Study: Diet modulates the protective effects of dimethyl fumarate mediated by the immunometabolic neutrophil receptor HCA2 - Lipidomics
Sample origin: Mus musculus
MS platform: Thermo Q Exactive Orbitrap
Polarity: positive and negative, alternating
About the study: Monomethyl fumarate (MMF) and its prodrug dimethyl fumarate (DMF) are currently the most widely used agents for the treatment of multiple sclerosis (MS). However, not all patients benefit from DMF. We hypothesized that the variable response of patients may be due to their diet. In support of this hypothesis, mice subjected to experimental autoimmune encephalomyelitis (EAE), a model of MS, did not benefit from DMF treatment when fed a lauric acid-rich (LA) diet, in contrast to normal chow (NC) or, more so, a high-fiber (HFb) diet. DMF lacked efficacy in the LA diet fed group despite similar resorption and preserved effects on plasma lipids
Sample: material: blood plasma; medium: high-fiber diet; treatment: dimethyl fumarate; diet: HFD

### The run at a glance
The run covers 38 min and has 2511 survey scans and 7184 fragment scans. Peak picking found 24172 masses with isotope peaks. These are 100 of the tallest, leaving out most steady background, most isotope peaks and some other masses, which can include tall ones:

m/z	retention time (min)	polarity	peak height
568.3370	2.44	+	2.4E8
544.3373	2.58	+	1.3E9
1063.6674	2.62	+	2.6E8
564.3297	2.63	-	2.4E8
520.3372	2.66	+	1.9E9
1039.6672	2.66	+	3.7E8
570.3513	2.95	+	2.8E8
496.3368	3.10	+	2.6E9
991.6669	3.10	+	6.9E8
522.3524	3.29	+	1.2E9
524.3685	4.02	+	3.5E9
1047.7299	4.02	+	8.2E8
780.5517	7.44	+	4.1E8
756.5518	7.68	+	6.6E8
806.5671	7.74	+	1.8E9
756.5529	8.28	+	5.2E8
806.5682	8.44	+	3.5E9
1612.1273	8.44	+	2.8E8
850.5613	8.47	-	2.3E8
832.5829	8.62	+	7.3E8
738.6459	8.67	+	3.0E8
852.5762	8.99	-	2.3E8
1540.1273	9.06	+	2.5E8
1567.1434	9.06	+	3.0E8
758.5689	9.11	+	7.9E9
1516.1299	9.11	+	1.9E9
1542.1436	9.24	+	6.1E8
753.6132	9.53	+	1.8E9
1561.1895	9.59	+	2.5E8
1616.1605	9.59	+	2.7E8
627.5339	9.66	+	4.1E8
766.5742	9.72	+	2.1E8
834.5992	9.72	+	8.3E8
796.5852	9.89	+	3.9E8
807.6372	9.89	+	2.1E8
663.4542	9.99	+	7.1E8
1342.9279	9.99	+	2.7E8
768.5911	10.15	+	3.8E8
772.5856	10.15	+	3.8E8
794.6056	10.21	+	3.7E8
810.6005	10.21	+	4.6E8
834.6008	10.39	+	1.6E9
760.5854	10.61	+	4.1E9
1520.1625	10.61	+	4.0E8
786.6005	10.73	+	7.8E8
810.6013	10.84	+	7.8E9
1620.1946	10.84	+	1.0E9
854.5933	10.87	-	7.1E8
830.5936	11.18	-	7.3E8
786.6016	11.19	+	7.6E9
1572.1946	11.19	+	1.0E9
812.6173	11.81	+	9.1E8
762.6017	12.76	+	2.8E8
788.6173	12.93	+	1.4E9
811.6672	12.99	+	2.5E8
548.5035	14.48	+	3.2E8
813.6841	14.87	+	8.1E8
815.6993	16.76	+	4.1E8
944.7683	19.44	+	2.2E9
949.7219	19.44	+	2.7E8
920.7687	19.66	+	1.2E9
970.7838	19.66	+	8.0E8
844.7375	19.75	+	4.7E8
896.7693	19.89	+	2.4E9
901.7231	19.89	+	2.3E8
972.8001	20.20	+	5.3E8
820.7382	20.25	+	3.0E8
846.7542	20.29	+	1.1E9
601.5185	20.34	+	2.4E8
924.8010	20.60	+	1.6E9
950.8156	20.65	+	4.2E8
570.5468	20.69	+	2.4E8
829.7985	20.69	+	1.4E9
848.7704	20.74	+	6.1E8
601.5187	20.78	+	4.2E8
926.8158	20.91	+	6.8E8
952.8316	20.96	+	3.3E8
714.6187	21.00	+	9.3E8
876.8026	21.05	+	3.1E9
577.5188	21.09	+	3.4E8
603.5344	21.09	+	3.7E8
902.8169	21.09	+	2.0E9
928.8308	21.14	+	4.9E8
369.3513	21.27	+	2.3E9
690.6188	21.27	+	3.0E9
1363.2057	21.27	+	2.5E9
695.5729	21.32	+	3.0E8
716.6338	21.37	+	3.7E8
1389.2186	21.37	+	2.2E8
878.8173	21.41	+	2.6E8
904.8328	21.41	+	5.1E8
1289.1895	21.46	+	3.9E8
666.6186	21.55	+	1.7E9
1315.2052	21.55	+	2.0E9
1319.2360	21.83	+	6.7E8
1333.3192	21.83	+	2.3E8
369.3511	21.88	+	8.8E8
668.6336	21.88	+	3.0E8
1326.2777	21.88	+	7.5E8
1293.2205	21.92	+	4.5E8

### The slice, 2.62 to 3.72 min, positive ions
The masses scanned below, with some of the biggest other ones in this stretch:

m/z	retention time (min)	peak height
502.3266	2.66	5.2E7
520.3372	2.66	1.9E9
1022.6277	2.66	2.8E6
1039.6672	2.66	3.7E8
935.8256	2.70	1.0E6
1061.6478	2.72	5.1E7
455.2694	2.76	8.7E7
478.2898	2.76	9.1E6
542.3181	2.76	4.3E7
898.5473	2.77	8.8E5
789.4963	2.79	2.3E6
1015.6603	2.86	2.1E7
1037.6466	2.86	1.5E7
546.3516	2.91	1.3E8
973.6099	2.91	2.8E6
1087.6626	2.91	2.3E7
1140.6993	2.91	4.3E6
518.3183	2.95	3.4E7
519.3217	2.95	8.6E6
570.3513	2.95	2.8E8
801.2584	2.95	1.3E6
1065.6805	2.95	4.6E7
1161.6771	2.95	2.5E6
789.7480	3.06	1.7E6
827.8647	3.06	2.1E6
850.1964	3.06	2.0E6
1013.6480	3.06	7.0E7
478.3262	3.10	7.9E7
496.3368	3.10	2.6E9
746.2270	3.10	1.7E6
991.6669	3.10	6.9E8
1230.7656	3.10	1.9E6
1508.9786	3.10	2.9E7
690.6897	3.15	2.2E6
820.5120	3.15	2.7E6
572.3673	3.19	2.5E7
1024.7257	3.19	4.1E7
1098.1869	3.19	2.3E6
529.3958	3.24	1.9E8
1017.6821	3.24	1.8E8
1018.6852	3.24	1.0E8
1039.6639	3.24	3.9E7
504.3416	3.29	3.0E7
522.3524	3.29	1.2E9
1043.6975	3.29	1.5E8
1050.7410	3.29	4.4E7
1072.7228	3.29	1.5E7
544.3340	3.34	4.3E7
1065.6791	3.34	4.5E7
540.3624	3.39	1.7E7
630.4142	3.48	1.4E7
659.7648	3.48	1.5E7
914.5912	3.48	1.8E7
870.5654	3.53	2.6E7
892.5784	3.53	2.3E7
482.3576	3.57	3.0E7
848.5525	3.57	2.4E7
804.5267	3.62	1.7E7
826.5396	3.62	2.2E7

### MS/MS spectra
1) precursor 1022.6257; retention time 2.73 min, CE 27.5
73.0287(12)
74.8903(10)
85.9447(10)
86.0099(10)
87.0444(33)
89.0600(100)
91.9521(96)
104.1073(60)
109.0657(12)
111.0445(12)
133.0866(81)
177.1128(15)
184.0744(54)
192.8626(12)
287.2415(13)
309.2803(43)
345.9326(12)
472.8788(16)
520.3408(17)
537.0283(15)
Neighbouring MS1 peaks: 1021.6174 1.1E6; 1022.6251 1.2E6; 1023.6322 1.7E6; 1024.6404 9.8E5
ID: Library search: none. No formula scored well. Small ions: 104.1073 C5H14NO+, 89.0600 C4H9O2+, 87.0444 C4H7O2+, 73.0287 C3H5O2+. Possible markers: 104.1073 (choline), 89.0600 (polyethylene glycol unit).

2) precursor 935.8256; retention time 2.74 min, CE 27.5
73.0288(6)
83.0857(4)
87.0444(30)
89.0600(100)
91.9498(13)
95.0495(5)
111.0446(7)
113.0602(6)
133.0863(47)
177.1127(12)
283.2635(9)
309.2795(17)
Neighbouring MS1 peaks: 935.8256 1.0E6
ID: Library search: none. No formula scored well. Small ions: 89.0600 C4H9O2+, 87.0444 C4H7O2+, 73.0288 C3H5O2+. Possible markers: 89.0600 (polyethylene glycol unit).

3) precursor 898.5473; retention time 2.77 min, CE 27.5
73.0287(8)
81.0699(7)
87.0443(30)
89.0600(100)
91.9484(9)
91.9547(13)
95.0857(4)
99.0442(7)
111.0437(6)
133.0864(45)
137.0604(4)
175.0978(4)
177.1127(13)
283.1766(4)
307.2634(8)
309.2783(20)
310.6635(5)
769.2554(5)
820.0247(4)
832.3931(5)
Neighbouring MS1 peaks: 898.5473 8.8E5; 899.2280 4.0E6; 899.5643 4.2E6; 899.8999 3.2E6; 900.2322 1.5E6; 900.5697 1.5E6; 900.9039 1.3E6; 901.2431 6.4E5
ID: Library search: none. No formula scored well. Small ions: 89.0600 C4H9O2+, 87.0443 C4H7O2+, 81.0699 C6H9+, 73.0287 C3H5O2+. Possible markers: 89.0600 (polyethylene glycol unit).

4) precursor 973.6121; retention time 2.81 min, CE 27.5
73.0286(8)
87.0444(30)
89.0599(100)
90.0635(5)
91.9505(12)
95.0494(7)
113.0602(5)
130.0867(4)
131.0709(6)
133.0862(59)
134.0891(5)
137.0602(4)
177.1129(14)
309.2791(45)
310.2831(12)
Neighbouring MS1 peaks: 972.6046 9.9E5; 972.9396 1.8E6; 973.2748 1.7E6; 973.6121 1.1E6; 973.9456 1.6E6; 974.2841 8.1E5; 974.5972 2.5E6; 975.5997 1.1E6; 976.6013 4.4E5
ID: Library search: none. No formula scored well. Small ions: 89.0599 C4H9O2+, 87.0444 C4H7O2+, 73.0286 C3H5O2+. Possible markers: 89.0599 (polyethylene glycol unit). The spectrum may be mixed.

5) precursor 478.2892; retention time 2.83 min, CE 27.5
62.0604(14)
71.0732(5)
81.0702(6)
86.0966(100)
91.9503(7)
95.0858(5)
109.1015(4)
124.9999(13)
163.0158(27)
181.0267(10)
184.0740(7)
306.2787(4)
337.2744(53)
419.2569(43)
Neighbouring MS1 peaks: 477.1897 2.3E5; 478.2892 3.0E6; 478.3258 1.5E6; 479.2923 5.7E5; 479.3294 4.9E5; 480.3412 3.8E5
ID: Ion formula probably C23H45NO7P+. (p = 0.77). Class: Glycerophospholipids.
Peak formulas, by exact mass: 419.2569 C21H40O6P+ (C2H5NO lost); 337.2744 C21H37O3+; 306.2787 C20H36NO+; 184.0740 C5H15NO4P+; 181.0267 C5H10O5P+; 163.0158 C5H8O4P+; 124.9999 C2H6O4P+; 109.1015 C8H13+; 95.0858 C7H11+; 86.0966 C5H12N+; 81.0702 C6H9+; 62.0604 C2H8NO+

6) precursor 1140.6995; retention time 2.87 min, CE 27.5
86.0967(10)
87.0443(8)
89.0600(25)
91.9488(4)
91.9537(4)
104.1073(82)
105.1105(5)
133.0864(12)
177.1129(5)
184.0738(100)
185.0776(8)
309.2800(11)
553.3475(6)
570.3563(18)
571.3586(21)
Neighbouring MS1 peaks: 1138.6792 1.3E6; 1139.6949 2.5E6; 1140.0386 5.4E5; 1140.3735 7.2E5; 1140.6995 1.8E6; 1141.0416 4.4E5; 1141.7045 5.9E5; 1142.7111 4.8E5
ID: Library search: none. No formula scored well. Small ions: 104.1073 C5H14NO+, 89.0600 C4H9O2+, 87.0443 C4H7O2+, 86.0967 C5H12N+. Possible markers: 104.1073 (choline), 89.0600 (polyethylene glycol unit).

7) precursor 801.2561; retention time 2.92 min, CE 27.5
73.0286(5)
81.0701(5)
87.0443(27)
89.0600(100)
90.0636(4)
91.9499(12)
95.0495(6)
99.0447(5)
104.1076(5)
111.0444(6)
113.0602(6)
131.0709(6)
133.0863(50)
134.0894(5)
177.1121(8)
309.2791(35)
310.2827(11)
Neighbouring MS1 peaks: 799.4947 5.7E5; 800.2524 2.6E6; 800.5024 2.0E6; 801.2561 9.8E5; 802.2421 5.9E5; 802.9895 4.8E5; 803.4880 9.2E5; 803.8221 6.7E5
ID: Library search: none. No formula scored well. Small ions: 104.1076 C5H14NO+, 89.0600 C4H9O2+, 87.0443 C4H7O2+, 73.0286 C3H5O2+. Possible markers: 89.0600 (polyethylene glycol unit).

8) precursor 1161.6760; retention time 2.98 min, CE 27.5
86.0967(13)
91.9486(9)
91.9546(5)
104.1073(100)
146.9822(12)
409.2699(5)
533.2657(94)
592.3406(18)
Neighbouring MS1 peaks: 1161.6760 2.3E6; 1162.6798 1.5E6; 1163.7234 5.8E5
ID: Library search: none. No formula scored well. Small ions: 104.1073 C5H14NO+, 86.0967 C5H12N+. Possible markers: 104.1073 (choline).

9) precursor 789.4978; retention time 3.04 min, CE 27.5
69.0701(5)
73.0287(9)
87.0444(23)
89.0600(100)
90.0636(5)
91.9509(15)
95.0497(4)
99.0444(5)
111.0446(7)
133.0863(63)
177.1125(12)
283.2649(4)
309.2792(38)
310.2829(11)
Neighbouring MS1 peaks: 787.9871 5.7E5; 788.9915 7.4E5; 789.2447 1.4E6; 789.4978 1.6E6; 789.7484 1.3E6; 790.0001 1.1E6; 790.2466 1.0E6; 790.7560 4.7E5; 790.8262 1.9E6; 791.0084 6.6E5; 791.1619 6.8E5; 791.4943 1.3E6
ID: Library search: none. No formula scored well. Small ions: 89.0600 C4H9O2+, 87.0444 C4H7O2+, 73.0287 C3H5O2+, 69.0701 C5H9+. Possible markers: 89.0600 (polyethylene glycol unit). The spectrum may be mixed.

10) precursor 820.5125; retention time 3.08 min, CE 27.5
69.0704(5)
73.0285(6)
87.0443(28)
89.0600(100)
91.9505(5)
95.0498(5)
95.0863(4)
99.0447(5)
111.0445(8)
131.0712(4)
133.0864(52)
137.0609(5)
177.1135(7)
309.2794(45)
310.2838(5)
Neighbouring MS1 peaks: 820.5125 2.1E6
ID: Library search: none. No formula scored well. Small ions: 89.0600 C4H9O2+, 87.0443 C4H7O2+, 73.0285 C3H5O2+. Possible markers: 89.0600 (polyethylene glycol unit).

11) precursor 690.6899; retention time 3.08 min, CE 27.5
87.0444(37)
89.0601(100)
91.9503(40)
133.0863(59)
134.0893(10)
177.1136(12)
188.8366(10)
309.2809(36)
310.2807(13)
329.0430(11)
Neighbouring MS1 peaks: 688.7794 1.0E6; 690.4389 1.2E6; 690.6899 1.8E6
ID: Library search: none. No formula scored well. Small ions: 89.0601 C4H9O2+, 87.0444 C4H7O2+. Possible markers: 89.0601 (polyethylene glycol unit).

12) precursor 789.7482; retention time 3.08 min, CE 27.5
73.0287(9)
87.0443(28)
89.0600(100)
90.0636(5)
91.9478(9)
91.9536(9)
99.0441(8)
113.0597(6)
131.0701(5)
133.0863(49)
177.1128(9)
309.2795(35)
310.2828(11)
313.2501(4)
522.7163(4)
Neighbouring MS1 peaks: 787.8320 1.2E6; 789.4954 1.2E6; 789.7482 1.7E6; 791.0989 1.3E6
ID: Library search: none. No formula scored well. Small ions: 89.0600 C4H9O2+, 87.0443 C4H7O2+, 73.0287 C3H5O2+. Possible markers: 89.0600 (polyethylene glycol unit).

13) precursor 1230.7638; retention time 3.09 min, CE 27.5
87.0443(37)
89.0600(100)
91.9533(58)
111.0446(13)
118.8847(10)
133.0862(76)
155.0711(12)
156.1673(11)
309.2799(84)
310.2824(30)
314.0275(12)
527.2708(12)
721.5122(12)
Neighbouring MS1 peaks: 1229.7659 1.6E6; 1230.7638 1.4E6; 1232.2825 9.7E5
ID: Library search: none. No formula scored well. Small ions: 89.0600 C4H9O2+, 87.0443 C4H7O2+. Possible markers: 89.0600 (polyethylene glycol unit).

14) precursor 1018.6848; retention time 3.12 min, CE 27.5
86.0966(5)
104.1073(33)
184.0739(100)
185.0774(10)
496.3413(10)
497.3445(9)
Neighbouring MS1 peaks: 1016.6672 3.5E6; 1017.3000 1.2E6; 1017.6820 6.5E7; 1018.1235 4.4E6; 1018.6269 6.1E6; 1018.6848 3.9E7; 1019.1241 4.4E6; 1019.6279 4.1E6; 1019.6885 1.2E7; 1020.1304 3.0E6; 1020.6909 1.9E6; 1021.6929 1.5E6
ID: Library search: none. No formula scored well. Small ions: 104.1073 C5H14NO+, 86.0966 C5H12N+. Possible markers: 104.1073 (choline).

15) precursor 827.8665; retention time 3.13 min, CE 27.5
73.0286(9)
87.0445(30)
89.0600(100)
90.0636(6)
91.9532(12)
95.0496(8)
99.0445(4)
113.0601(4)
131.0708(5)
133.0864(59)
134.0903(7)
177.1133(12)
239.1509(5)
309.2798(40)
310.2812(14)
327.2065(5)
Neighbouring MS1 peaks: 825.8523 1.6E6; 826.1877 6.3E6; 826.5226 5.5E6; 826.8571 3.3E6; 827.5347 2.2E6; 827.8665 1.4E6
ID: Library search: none. No formula scored well. Small ions: 89.0600 C4H9O2+, 87.0445 C4H7O2+, 73.0286 C3H5O2+. Possible markers: 89.0600 (polyethylene glycol unit). The spectrum may be mixed.

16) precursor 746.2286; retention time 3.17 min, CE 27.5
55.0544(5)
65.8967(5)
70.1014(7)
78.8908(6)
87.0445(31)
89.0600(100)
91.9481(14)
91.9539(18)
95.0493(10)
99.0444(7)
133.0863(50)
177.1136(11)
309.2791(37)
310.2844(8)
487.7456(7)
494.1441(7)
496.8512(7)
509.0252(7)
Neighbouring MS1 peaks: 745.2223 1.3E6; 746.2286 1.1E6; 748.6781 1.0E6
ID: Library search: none. Ranked ion formulas (unconfirmed): C35H40NO17+ 0.31. Small ions: 89.0600 C4H9O2+, 87.0445 C4H7O2+. Possible markers: 89.0600 (polyethylene glycol unit).

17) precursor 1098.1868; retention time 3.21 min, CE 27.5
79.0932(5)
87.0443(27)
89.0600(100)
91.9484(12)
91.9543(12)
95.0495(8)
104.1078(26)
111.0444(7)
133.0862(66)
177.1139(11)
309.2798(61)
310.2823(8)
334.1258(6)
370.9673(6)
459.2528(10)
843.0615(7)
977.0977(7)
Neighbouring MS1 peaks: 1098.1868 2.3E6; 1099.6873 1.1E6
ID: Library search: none. No formula scored well. Small ions: 104.1078 C5H14NO+, 89.0600 C4H9O2+, 87.0443 C4H7O2+. Possible markers: 104.1078 (choline), 89.0600 (polyethylene glycol unit).

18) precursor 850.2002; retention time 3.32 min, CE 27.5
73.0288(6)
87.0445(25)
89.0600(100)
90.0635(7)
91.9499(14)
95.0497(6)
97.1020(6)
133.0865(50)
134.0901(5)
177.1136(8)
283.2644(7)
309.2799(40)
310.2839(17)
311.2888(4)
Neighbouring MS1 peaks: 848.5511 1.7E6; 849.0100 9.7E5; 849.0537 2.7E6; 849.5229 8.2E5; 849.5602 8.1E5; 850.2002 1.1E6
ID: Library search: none. No formula scored well. Small ions: 97.1020 C7H13+, 89.0600 C4H9O2+, 87.0445 C4H7O2+, 73.0288 C3H5O2+. Possible markers: 89.0600 (polyethylene glycol unit).

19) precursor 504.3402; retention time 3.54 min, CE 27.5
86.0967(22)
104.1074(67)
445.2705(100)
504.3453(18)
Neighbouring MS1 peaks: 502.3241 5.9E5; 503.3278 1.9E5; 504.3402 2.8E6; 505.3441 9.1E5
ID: A weak lead: LPC O-16:0, C24H52NO6P, [M+Na]+. (p = 0.64).
Peak formulas, by exact mass: 504.3453 C24H52NNaO6P+ (precursor); 445.2705 C21H43NaO6P+ (C3H9N lost); 104.1074 C5H14NO+; 86.0967 C5H12N+

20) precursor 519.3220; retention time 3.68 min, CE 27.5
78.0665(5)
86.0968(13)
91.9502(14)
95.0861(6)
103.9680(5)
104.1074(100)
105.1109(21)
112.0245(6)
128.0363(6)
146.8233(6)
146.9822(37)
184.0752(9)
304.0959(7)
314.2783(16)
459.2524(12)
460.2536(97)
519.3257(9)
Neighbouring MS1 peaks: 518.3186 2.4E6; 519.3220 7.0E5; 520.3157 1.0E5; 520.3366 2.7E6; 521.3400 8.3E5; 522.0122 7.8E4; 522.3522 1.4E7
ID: A weak lead: LPC 16:0, C24H50NO7P, [M+Na]+. What was isolated is the M+1 isotope of that ion. (p = 0.64)

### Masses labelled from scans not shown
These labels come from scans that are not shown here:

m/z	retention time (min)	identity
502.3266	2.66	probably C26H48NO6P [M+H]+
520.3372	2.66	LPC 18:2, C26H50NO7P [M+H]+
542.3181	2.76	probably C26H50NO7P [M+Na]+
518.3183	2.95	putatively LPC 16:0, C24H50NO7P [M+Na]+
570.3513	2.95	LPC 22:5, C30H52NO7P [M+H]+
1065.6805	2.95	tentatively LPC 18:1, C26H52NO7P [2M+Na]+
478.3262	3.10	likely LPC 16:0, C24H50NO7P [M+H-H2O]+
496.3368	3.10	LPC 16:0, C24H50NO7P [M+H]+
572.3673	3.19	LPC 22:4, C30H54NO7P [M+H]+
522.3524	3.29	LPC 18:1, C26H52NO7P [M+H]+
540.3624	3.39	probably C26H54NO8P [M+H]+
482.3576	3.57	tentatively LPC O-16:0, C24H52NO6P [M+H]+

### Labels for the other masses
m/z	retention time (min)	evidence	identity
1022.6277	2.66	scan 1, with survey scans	probably an isotope peak of 1021.6190
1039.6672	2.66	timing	probably [2M+H]+ of the molecule that gives 520.3372 (LPC 18:2)
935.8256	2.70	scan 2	unassigned
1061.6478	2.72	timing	probably [2M+Na]+ of the molecule that gives 520.3372 (LPC 18:2)
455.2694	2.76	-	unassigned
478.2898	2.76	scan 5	tentatively C23H45NO7P+
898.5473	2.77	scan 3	unassigned
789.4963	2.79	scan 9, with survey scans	probably an isotope peak of 788.9938
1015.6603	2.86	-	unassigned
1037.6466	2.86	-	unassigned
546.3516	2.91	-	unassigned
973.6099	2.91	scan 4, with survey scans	probably an isotope peak of 972.6038
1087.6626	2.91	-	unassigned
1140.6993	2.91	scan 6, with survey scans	probably an isotope peak of 1139.6946
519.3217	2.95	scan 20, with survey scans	probably an isotope peak of 518.3183
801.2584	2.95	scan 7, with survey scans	probably an isotope peak of 800.2520
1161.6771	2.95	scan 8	unassigned
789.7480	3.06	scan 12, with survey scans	probably an isotope peak of 789.2457
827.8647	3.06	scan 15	unassigned
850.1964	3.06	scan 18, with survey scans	probably an isotope peak of 849.5282
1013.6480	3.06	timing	probably [2M+Na]+ of the molecule that gives 496.3368 (LPC 16:0)
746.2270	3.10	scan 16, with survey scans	probably an isotope peak of 745.2202
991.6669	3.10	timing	probably [2M+H]+ of the molecule that gives 496.3368 (LPC 16:0)
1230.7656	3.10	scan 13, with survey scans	probably an isotope peak of 1229.7627
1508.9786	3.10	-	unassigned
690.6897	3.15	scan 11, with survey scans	probably an isotope peak of 690.1875
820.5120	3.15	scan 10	unassigned
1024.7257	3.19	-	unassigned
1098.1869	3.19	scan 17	unassigned
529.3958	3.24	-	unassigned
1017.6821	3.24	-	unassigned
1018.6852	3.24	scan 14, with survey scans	probably an isotope peak of 1017.6821
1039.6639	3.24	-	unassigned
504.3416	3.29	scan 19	tentatively LPC O-16:0, C24H52NO6P [M+Na]+
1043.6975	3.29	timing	probably [2M+H]+ of the molecule that gives 522.3524 (LPC 18:1)
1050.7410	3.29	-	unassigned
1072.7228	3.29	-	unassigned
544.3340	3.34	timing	probably [M+Na]+ of the molecule that gives 522.3524 (LPC 18:1)
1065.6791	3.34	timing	probably [2M+Na]+ of the molecule that gives 522.3524 (LPC 18:1)
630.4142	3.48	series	likely an ethoxylated polymer, one of a series with steps of C2H4O
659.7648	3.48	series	likely an ethoxylated polymer, one of a series with steps of C2H4O
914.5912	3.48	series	likely an ethoxylated polymer, one of a series with steps of C2H4O
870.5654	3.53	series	likely an ethoxylated polymer, one of a series with steps of C2H4O
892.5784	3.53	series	likely an ethoxylated polymer, one of a series with steps of C2H4O
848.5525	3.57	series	likely an ethoxylated polymer, one of a series with steps of C2H4O
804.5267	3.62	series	likely an ethoxylated polymer, one of a series with steps of C2H4O
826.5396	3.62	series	likely an ethoxylated polymer, one of a series with steps of C2H4O

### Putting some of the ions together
- At 2.66 min, 3 masses probably come from one molecule, LPC 18:2 (C26H50NO7P): 520.3372 [M+H]+, 1039.6672 [2M+H]+ and 1061.6478 [2M+Na]+.
- At 3.10 min, 3 masses probably come from one molecule, LPC 16:0 (C24H50NO7P): 496.3368 [M+H]+, 991.6669 [2M+H]+ and 1013.6480 [2M+Na]+.
- At 3.29 min, 4 masses probably come from one molecule, LPC 18:1 (C26H52NO7P): 522.3524 [M+H]+, 544.3340 [M+Na]+, 1043.6975 [2M+H]+ and 1065.6791 [2M+Na]+.